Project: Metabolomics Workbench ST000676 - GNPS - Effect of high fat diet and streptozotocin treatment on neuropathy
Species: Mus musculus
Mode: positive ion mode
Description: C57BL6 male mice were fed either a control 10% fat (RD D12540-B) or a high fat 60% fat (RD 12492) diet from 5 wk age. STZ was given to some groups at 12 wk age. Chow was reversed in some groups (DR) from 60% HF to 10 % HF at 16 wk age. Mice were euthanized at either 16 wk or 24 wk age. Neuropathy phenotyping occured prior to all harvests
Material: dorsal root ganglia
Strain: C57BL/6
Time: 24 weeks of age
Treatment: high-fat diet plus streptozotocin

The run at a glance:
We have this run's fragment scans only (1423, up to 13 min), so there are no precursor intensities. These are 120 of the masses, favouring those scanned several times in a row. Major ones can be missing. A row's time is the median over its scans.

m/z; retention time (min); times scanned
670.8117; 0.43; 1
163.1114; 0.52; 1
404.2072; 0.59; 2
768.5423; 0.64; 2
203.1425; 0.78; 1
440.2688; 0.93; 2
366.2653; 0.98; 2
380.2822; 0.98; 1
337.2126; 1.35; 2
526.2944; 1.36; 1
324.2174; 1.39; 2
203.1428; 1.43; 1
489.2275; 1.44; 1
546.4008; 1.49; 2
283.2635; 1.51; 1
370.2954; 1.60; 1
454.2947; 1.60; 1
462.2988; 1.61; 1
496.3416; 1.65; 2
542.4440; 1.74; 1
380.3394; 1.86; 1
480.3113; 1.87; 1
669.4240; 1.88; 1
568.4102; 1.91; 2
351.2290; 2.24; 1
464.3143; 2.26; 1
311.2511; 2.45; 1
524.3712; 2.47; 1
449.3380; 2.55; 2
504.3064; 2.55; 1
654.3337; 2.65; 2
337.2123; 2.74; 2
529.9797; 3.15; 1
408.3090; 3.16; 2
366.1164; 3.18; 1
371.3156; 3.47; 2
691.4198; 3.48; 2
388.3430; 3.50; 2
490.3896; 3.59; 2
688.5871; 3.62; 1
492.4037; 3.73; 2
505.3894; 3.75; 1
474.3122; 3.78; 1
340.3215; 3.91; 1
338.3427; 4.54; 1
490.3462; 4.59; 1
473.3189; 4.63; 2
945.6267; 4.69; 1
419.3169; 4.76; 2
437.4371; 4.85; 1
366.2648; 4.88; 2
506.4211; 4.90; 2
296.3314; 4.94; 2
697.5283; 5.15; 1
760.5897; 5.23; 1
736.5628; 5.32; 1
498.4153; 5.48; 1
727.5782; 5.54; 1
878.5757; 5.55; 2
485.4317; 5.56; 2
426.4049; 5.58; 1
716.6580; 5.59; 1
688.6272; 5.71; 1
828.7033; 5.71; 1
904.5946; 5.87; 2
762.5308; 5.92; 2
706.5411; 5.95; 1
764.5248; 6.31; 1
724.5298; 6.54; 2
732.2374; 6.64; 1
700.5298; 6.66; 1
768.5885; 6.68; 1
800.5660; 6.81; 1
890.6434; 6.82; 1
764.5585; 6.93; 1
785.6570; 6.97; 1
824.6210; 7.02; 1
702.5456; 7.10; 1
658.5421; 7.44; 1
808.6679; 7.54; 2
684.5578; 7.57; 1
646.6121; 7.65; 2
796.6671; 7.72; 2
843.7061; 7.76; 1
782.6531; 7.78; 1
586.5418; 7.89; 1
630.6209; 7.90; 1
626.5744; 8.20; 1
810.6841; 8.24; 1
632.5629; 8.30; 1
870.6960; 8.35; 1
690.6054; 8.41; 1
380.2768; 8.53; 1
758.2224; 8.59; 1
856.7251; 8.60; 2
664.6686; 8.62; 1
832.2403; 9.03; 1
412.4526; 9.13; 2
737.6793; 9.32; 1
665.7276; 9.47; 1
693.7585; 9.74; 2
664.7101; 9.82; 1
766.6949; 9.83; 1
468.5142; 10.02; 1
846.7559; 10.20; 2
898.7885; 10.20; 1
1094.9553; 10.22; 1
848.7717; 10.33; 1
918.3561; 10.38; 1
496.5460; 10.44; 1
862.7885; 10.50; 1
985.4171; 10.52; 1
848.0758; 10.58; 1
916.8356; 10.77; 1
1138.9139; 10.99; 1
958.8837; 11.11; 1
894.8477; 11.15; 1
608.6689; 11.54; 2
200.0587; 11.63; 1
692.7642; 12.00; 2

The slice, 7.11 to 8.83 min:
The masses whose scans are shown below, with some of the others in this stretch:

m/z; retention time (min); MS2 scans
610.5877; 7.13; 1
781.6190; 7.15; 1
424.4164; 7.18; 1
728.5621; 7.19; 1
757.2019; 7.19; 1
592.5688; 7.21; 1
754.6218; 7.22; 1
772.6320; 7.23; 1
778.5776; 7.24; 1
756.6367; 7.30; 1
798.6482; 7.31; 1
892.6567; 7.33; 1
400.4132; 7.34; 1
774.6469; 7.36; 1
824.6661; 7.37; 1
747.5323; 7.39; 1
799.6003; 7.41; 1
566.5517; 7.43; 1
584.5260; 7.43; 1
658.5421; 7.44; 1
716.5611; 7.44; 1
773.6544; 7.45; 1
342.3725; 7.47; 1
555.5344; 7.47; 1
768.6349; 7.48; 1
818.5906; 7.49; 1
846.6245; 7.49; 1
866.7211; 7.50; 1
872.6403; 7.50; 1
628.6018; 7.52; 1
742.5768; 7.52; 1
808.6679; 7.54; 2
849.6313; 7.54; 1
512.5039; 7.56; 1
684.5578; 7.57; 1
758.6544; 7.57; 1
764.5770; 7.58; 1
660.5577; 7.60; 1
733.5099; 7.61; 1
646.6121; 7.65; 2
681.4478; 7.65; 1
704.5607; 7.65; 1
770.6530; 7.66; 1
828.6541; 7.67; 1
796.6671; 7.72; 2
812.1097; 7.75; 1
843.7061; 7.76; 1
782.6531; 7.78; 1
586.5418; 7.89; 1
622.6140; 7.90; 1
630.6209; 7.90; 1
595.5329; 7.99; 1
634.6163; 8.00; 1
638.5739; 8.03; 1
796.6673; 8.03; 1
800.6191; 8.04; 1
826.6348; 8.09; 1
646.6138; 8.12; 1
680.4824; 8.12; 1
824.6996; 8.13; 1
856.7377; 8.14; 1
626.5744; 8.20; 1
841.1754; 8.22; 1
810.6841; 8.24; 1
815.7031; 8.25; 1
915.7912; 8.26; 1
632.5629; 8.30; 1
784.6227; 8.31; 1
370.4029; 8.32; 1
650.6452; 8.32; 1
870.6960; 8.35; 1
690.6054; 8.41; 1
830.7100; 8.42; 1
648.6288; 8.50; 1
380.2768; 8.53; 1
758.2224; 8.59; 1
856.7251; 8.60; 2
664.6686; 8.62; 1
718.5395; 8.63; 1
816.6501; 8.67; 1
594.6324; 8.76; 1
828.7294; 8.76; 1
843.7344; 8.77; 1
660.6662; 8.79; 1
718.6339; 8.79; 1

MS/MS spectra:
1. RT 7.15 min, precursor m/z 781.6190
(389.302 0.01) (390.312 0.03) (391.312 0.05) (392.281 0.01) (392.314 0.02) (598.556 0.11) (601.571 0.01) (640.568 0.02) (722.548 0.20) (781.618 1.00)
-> C43H87N2NaO6P+; most likely C43H87N2O6P as [M+Na]+. No structure assigned. Confidence 0.87. Class: Sphingolipids.
Assigned peaks: m/z 640.568 C42H74NO3+; m/z 722.548 C40H78NNaO6P+ (loss of C3H9N); m/z 781.618 precursor

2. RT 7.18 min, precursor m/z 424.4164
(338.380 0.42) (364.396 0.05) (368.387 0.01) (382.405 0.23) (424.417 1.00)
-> Composition C27H54NO2+; not identified further. Confidence 0.98.
Assigned peaks: m/z 338.380 C23H48N+ (loss of C4H6O2); m/z 382.405 C25H52NO+ (loss of C2H2O); m/z 424.417 precursor

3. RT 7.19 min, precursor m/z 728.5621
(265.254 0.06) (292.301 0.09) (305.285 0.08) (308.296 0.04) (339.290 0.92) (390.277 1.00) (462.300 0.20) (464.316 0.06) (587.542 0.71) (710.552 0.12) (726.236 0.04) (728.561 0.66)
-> C41H79NO7P+; most likely C41H78NO7P as [M+H]+. No structure assigned. Confidence 0.97.
Assigned peaks: m/z 265.254 C18H33O+; m/z 292.301 C20H38N+; m/z 305.285 C21H37O+; m/z 339.290 C21H39O3+; m/z 462.300 C23H45NO6P+; m/z 464.316 C23H47NO6P+; m/z 587.542 C39H71O3+ (loss of C2H8NO4P); m/z 710.552 C41H77NO6P+ (loss of H2O); m/z 728.561 precursor

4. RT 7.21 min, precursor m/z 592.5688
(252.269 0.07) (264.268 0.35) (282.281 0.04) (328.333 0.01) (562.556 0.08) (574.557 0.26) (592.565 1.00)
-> [M+H]+ of Cer 18:1;O2/20:1, C38H73NO3 (rule-based lipid annotation). Double-bond positions are not determined.
Assigned peaks: m/z 252.269 C17H34N+; m/z 264.268 C18H34N+; m/z 562.556 C37H72NO2+ (loss of CH2O); m/z 574.557 C38H72NO2+ (loss of H2O); m/z 592.565 precursor

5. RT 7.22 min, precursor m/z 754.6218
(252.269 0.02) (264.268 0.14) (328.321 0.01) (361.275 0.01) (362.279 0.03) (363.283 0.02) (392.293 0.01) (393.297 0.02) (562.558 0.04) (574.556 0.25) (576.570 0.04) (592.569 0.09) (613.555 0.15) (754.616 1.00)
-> Fragments are those of a hexosylceramide. Mass fits HexCer 18:1;O2/20:1, C44H83NO8, as [M+H]+.
Assigned peaks: m/z 252.269 C17H34N+; m/z 264.268 C18H34N+; m/z 328.321 C20H42NO2+; m/z 362.279 C23H38O3+•; m/z 392.293 C27H38NO+; m/z 393.297 C24H41O4+; m/z 562.558 C37H72NO2+ (loss of C7H12O6); m/z 574.556 C38H72NO2+ (loss of C6H12O6); m/z 576.570 C38H74NO2+ (loss of C6H10O6); m/z 592.569 C38H74NO3+ (loss of C6H10O5); m/z 613.555 C41H73O3+; m/z 754.616 precursor

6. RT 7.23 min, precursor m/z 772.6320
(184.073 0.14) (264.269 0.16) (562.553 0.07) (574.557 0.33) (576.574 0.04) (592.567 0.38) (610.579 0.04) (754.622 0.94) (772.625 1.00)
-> Lipid HexCer 38:1;O3 (C44H85NO9, [M+H]+); chains and positions are not fixed. Confidence 0.98.
Assigned peaks: m/z 264.269 C18H34N+; m/z 562.553 C37H72NO2+; m/z 574.557 C38H72NO2+ (loss of C6H14O7); m/z 576.574 C38H74NO2+ (loss of C6H12O7); m/z 592.567 C38H74NO3+ (loss of C6H12O6); m/z 754.622 C44H84NO8+ (loss of H2O); m/z 772.625 precursor

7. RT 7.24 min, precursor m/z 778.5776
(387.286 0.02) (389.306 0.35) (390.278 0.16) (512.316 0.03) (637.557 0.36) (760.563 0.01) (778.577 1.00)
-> C45H81NO7P+; most likely C45H80NO7P as [M+H]+. No structure assigned. Confidence 0.99.
Assigned peaks: m/z 387.286 C25H39O3+; m/z 389.306 C25H41O3+; m/z 512.316 C27H47NO6P+; m/z 637.557 C43H73O3+ (loss of C2H8NO4P); m/z 778.577 precursor

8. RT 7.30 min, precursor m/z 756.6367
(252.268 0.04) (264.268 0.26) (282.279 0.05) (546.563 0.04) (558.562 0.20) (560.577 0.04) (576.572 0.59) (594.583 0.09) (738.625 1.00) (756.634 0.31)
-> C44H86NO8+; most likely C44H85NO8 as [M+H]+. No structure assigned. Confidence 0.97. Class: Sphingolipids.
Assigned peaks: m/z 264.268 C18H34N+; m/z 282.279 C18H36NO+; m/z 558.562 C38H72NO+ (loss of C6H14O7); m/z 576.572 C38H74NO2+ (loss of C6H12O6); m/z 594.583 C38H76NO3+ (loss of C6H10O5); m/z 738.625 C44H84NO7+ (loss of H2O); m/z 756.634 precursor

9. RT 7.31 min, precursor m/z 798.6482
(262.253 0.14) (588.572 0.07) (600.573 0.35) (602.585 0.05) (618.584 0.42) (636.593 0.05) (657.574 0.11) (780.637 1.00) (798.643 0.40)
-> C46H88NO9+; most likely C46H87NO9 as [M+H]+. No structure assigned. Confidence 0.99. Class: Sphingolipids.
Assigned peaks: m/z 262.253 C18H32N+; m/z 588.572 C39H74NO2+; m/z 600.573 C40H74NO2+ (loss of C6H14O7); m/z 602.585 C40H76NO2+ (loss of C6H12O7); m/z 618.584 C40H76NO3+ (loss of C6H12O6); m/z 636.593 C40H78NO4+ (loss of C6H10O5); m/z 780.637 C46H86NO8+ (loss of H2O); m/z 798.643 precursor

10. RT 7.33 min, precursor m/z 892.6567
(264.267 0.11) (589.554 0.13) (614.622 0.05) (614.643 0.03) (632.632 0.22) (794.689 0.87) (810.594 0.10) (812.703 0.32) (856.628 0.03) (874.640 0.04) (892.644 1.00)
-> C48H94NO11S+; most likely C48H93NO11S as [M+H]+. No structure assigned. Confidence 0.97.
Assigned peaks: m/z 264.267 C18H34N+; m/z 589.554 C39H73O3+; m/z 614.622 C42H80NO+; m/z 632.632 C42H82NO2+; m/z 794.689 C48H92NO7+ (loss of H2O4S); m/z 810.594 C46H84NO8S+; m/z 874.640 C48H92NO10S+ (loss of H2O); m/z 892.644 precursor

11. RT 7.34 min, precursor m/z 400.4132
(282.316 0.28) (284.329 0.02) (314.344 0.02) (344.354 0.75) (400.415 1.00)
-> C25H54NO2+; most likely C25H54NO2 as [M]+. No structure assigned. A better scan would help confirm this. Confidence 0.73.
Assigned peaks: m/z 282.316 C19H40N+ (loss of C6H14O2); m/z 344.354 C21H46NO2+ (loss of C4H8); m/z 400.415 precursor

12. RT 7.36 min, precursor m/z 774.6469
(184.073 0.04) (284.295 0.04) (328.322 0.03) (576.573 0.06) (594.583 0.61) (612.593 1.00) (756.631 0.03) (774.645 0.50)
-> Likely the lipid HexCer 38:0;O3 (C44H87NO9, [M+H]+). Confidence 0.74.
Assigned peaks: m/z 576.573 C38H74NO2+ (loss of C6H14O7); m/z 594.583 C38H76NO3+ (loss of C6H12O6); m/z 612.593 C38H78NO4+ (loss of C6H10O5); m/z 774.645 precursor

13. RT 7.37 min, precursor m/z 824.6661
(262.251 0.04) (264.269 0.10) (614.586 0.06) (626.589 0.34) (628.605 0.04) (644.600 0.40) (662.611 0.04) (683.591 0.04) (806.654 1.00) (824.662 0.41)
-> C48H90NO9+; most likely C48H89NO9 as [M+H]+. No structure assigned. Confidence 0.99.
Assigned peaks: m/z 264.269 C18H34N+; m/z 614.586 C41H76NO2+; m/z 626.589 C42H76NO2+ (loss of C6H14O7); m/z 644.600 C42H78NO3+ (loss of C6H12O6); m/z 662.611 C42H80NO4+ (loss of C6H10O5); m/z 806.654 C48H88NO8+ (loss of H2O); m/z 824.662 precursor

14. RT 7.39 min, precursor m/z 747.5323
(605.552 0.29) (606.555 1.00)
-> Tentative composition C42H77NaO7P+. This ion alone may not settle the call.

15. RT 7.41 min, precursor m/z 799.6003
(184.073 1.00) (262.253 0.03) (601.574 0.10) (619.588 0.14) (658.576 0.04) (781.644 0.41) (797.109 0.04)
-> Tentative composition C44H84N2O8P+. Confidence 0.52.
Assigned peaks: m/z 184.073 C5H15NO4P+

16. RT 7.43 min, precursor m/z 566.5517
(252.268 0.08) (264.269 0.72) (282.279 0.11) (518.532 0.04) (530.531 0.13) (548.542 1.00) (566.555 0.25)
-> ceramide; Cer 18:1;O2/18:0; C36H71NO3; [M+H]+. Double-bond positions are not determined.
Assigned peaks: m/z 252.268 C17H34N+; m/z 264.269 C18H34N+; m/z 282.279 C18H36NO+; m/z 530.531 C36H68NO+ (loss of 2 H2O); m/z 548.542 C36H70NO2+ (loss of H2O); m/z 566.555 precursor

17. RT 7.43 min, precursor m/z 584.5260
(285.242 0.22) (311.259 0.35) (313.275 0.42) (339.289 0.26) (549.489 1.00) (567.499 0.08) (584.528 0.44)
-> Fragments are those of a diacylglycerol. Mass fits DG 32:1, C35H66O5, as [M+NH4]+. Sum composition; the individual chains are not resolved.
Assigned peaks: m/z 285.242 C17H33O3+; m/z 311.259 C19H35O3+; m/z 313.275 C19H37O3+; m/z 339.289 C21H39O3+; m/z 549.489 C35H65O4+ (loss of H2O + NH3); m/z 567.499 C35H67O5+ (loss of NH3); m/z 584.528 precursor

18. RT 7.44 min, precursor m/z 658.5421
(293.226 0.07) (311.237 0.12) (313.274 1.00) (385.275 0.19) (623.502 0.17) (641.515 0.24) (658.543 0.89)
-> Lipid: DG 16:0_22:6 (C41H68O5, [M+NH4]+). Double-bond positions are not determined.
Assigned peaks: m/z 293.226 C22H29+; m/z 311.237 C22H31O+; m/z 313.274 C19H37O3+; m/z 385.275 C25H37O3+; m/z 623.502 C41H67O4+ (loss of H2O + NH3); m/z 641.515 C41H69O5+ (loss of NH3); m/z 658.543 precursor

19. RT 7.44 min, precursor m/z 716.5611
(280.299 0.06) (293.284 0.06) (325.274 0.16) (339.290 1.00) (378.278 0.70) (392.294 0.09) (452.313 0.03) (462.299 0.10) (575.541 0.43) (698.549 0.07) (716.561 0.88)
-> C40H79NO7P+; most likely C40H78NO7P as [M+H]+. No structure assigned. Confidence 1.00.
Assigned peaks: m/z 280.299 C19H38N+; m/z 293.284 C20H37O+; m/z 325.274 C20H37O3+; m/z 339.290 C21H39O3+; m/z 462.299 C23H45NO6P+; m/z 575.541 C38H71O3+ (loss of C2H8NO4P); m/z 698.549 C40H77NO6P+ (loss of H2O); m/z 716.561 precursor

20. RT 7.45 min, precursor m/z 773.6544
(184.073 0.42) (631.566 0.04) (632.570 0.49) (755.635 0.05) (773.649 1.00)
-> Level 3: SM 39:1;O2 | C44H89N2O6P | [M+H]+. Sum composition; the individual chains are not resolved.
Assigned peaks: m/z 184.073 C5H15NO4P+; m/z 632.570 C37H79NO4P+ (loss of C7H11NO2); m/z 773.649 precursor

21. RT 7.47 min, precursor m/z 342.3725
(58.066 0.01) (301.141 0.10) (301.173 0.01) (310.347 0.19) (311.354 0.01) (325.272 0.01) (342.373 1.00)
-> Tentative composition C22H48NO+. Confidence 0.85.
Assigned peaks: m/z 58.066 C3H8N+; m/z 310.347 C21H44N+ (loss of CH4O); m/z 342.373 precursor

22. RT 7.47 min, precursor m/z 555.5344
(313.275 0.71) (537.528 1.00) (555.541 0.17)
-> Tentative composition C35H71O4+. This ion alone may not settle the call.

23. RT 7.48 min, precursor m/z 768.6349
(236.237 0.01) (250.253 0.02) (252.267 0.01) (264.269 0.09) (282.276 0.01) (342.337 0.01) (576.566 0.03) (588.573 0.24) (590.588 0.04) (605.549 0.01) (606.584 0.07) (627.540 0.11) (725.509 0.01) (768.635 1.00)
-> HexCer 18:1;O2/21:1, C45H85NO8, [M+H]+; hexosylceramide by its class-specific fragments.
Assigned peaks: m/z 250.253 C17H32N+; m/z 252.267 C17H34N+; m/z 264.269 C18H34N+; m/z 576.566 C38H74NO2+ (loss of C7H12O6); m/z 588.573 C39H74NO2+ (loss of C6H12O6); m/z 590.588 C39H76NO2+ (loss of C6H10O6); m/z 605.549 C39H73O4+ (loss of C6H13NO4); m/z 606.584 C39H76NO3+ (loss of C6H10O5); m/z 768.635 precursor

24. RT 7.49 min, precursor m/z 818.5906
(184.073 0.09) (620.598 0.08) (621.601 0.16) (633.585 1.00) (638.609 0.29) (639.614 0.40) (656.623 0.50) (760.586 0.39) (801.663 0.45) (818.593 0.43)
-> PS 38:1, C44H84NO10P, [M+H]+; phosphatidylserine by its class-specific fragments. Sum composition; the individual chains are not resolved.
Assigned peaks: m/z 620.598 C40H78NO3+ (loss of C4H7O7P); m/z 633.585 C41H77O4+ (loss of C3H8NO6P); m/z 638.609 C40H80NO4+ (loss of C4H5O6P); m/z 818.593 precursor

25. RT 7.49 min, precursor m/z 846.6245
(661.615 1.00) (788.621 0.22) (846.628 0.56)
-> Fragments are those of a phosphatidylserine. Mass fits PS 40:1, C46H88NO10P, as [M+H]+.
Assigned peaks: m/z 661.615 C43H81O4+ (loss of C3H8NO6P); m/z 846.628 precursor

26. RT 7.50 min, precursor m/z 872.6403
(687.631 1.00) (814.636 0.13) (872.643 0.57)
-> [M+H]+ of PS 42:2, C48H90NO10P (rule-based lipid annotation).
Assigned peaks: m/z 687.631 C45H83O4+ (loss of C3H8NO6P); m/z 872.643 precursor

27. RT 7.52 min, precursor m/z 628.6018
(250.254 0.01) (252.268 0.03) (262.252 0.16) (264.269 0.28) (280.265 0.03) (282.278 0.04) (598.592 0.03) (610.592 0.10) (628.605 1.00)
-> Composition C42H78NO2+; not identified further. Confidence 0.99.
Assigned peaks: m/z 250.254 C17H32N+; m/z 252.268 C17H34N+; m/z 262.252 C18H32N+; m/z 264.269 C18H34N+; m/z 280.265 C18H34NO+; m/z 282.278 C18H36NO+; m/z 598.592 C41H76NO+ (loss of CH2O); m/z 610.592 C42H76NO+ (loss of H2O); m/z 628.605 precursor

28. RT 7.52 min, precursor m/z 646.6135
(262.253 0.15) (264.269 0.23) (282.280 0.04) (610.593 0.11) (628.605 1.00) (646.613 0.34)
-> C42H80NO3+; most likely C42H79NO3 as [M+H]+. No structure assigned. Confidence 0.99. Class: Sphingolipids.
Assigned peaks: m/z 262.253 C18H32N+; m/z 264.269 C18H34N+; m/z 610.593 C42H76NO+ (loss of 2 H2O); m/z 628.605 C42H78NO2+ (loss of H2O); m/z 646.613 precursor

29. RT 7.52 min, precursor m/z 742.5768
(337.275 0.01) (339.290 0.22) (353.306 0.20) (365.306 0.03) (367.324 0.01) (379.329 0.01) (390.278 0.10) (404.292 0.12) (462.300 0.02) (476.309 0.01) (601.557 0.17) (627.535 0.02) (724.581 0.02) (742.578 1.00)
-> C42H81NO7P+; most likely C42H80NO7P as [M+H]+. No structure assigned. Confidence 0.98.
Assigned peaks: m/z 337.275 C21H37O3+; m/z 339.290 C21H39O3+; m/z 353.306 C22H41O3+; m/z 365.306 C23H41O3+; m/z 462.300 C23H45NO6P+; m/z 476.309 C24H47NO6P+; m/z 601.557 C40H73O3+ (loss of C2H8NO4P); m/z 627.535 C41H71O4+; m/z 742.578 precursor

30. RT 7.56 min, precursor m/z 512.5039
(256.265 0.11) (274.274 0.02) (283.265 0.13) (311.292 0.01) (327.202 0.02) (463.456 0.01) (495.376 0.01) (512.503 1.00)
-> Composition C32H66NO3+; not identified further. A better scan would help confirm this.

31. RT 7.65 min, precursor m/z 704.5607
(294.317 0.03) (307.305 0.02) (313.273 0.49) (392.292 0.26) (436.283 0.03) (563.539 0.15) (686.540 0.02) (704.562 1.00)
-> C39H79NO7P+; most likely C39H78NO7P as [M+H]+. No structure assigned. Confidence 1.00. Class: Glycerophospholipids.
Assigned peaks: m/z 294.317 C20H40N+; m/z 313.273 C19H37O3+; m/z 392.292 C20H43NO4P+; m/z 436.283 C21H43NO6P+; m/z 563.539 C37H71O3+ (loss of C2H8NO4P); m/z 704.562 precursor

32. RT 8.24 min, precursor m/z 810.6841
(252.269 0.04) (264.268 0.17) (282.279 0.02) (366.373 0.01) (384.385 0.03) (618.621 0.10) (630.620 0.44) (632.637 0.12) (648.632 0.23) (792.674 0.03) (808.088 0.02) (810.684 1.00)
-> Lipid: HexCer 18:1;O2/24:1 (C48H91NO8, [M+H]+). Double-bond positions are not determined.
Assigned peaks: m/z 252.269 C17H34N+; m/z 264.268 C18H34N+; m/z 282.279 C18H36NO+; m/z 384.385 C24H50NO2+; m/z 618.621 C41H80NO2+ (loss of C7H12O6); m/z 630.620 C42H80NO2+ (loss of C6H12O6); m/z 632.637 C42H82NO2+ (loss of C6H10O6); m/z 648.632 C42H82NO3+ (loss of C6H10O5); m/z 792.674 C48H90NO7+ (loss of H2O); m/z 810.684 precursor

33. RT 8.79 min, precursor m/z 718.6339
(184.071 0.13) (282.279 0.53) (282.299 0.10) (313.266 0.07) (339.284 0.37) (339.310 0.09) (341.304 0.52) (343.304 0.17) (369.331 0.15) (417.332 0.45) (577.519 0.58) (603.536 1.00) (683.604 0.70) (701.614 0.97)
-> Tentative composition C45H84NO5+. A better scan would help confirm this.

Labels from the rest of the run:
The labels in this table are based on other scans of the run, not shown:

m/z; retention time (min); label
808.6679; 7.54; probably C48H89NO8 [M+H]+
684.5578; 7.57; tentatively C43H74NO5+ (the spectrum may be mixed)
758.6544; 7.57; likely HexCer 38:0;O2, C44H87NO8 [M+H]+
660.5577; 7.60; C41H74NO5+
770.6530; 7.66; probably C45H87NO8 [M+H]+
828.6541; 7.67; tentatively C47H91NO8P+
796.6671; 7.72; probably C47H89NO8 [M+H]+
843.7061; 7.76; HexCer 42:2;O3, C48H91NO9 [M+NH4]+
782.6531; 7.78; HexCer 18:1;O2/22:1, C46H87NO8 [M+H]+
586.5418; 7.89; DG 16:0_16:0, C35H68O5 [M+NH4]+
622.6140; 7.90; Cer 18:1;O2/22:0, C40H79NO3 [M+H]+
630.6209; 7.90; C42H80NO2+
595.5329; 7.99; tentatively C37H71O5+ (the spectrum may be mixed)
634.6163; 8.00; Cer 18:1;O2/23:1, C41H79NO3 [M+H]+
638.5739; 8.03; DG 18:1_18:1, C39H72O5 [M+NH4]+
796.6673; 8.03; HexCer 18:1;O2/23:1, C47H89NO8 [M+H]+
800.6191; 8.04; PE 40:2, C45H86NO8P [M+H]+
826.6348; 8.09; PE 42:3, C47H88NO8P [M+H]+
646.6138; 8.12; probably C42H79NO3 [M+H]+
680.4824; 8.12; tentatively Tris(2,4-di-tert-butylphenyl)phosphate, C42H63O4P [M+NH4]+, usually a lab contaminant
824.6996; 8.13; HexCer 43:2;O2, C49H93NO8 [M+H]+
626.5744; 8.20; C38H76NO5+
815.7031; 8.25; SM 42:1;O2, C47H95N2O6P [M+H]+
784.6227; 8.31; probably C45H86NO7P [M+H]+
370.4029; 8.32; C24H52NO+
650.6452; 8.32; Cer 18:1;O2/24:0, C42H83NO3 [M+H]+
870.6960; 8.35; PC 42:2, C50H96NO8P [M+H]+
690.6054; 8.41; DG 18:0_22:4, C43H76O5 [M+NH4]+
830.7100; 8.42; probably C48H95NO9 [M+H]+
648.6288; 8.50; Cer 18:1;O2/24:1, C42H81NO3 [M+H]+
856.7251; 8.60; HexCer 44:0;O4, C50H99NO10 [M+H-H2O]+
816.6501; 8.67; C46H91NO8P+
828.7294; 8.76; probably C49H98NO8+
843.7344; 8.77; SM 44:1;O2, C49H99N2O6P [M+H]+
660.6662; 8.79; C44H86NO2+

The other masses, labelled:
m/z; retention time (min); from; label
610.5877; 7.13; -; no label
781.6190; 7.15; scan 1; probably C43H87N2O6P [M+Na]+
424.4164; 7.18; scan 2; C27H54NO2+
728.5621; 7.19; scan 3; probably C41H78NO7P [M+H]+
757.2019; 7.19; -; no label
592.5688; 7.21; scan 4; Cer 18:1;O2/20:1, C38H73NO3 [M+H]+
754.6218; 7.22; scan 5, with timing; HexCer 18:1;O2/20:1, C44H83NO8 [M+H]+, though it may just be [M+H-H2O]+ of the molecule that gives 772.6320 (HexCer 38:1;O3)
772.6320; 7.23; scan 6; HexCer 38:1;O3, C44H85NO9 [M+H]+
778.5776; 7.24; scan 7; probably C45H80NO7P [M+H]+
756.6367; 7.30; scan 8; probably C44H85NO8 [M+H]+
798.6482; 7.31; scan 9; probably C46H87NO9 [M+H]+
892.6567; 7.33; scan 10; probably C48H93NO11S [M+H]+
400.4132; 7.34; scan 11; probably C25H54NO2 [M]+
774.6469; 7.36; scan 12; likely HexCer 38:0;O3, C44H87NO9 [M+H]+
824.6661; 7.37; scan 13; probably C48H89NO9 [M+H]+
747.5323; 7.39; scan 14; tentatively C42H77NaO7P+
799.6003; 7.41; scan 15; tentatively C44H84N2O8P+
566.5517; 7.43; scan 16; Cer 18:1;O2/18:0, C36H71NO3 [M+H]+
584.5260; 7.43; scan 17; DG 32:1, C35H66O5 [M+NH4]+
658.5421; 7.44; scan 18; DG 16:0_22:6, C41H68O5 [M+NH4]+
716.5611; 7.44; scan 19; probably C40H78NO7P [M+H]+
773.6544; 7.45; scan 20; SM 39:1;O2, C44H89N2O6P [M+H]+
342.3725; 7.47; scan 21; tentatively C22H48NO+
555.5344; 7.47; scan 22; tentatively C35H71O4+
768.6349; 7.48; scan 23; HexCer 18:1;O2/21:1, C45H85NO8 [M+H]+
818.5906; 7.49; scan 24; PS 38:1, C44H84NO10P [M+H]+
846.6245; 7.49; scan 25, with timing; PS 40:1, C46H88NO10P [M+H]+, though it may just be [M+K]+ of the molecule that gives 808.6679 (C48H89NO8)
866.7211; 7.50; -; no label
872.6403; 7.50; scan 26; PS 42:2, C48H90NO10P [M+H]+
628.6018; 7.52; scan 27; C42H78NO2+
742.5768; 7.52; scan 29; probably C42H80NO7P [M+H]+
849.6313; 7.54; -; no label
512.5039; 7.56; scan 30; probably C32H66NO3+
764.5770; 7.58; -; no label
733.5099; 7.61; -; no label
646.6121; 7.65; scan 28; probably C42H79NO3 [M+H]+
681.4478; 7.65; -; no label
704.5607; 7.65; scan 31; probably C39H78NO7P [M+H]+
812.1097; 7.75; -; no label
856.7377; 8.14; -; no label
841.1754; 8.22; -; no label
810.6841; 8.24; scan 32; HexCer 18:1;O2/24:1, C48H91NO8 [M+H]+
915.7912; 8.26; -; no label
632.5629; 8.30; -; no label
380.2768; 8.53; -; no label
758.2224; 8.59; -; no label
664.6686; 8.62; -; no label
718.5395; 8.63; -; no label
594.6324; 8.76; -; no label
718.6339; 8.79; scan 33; tentatively C45H84NO5+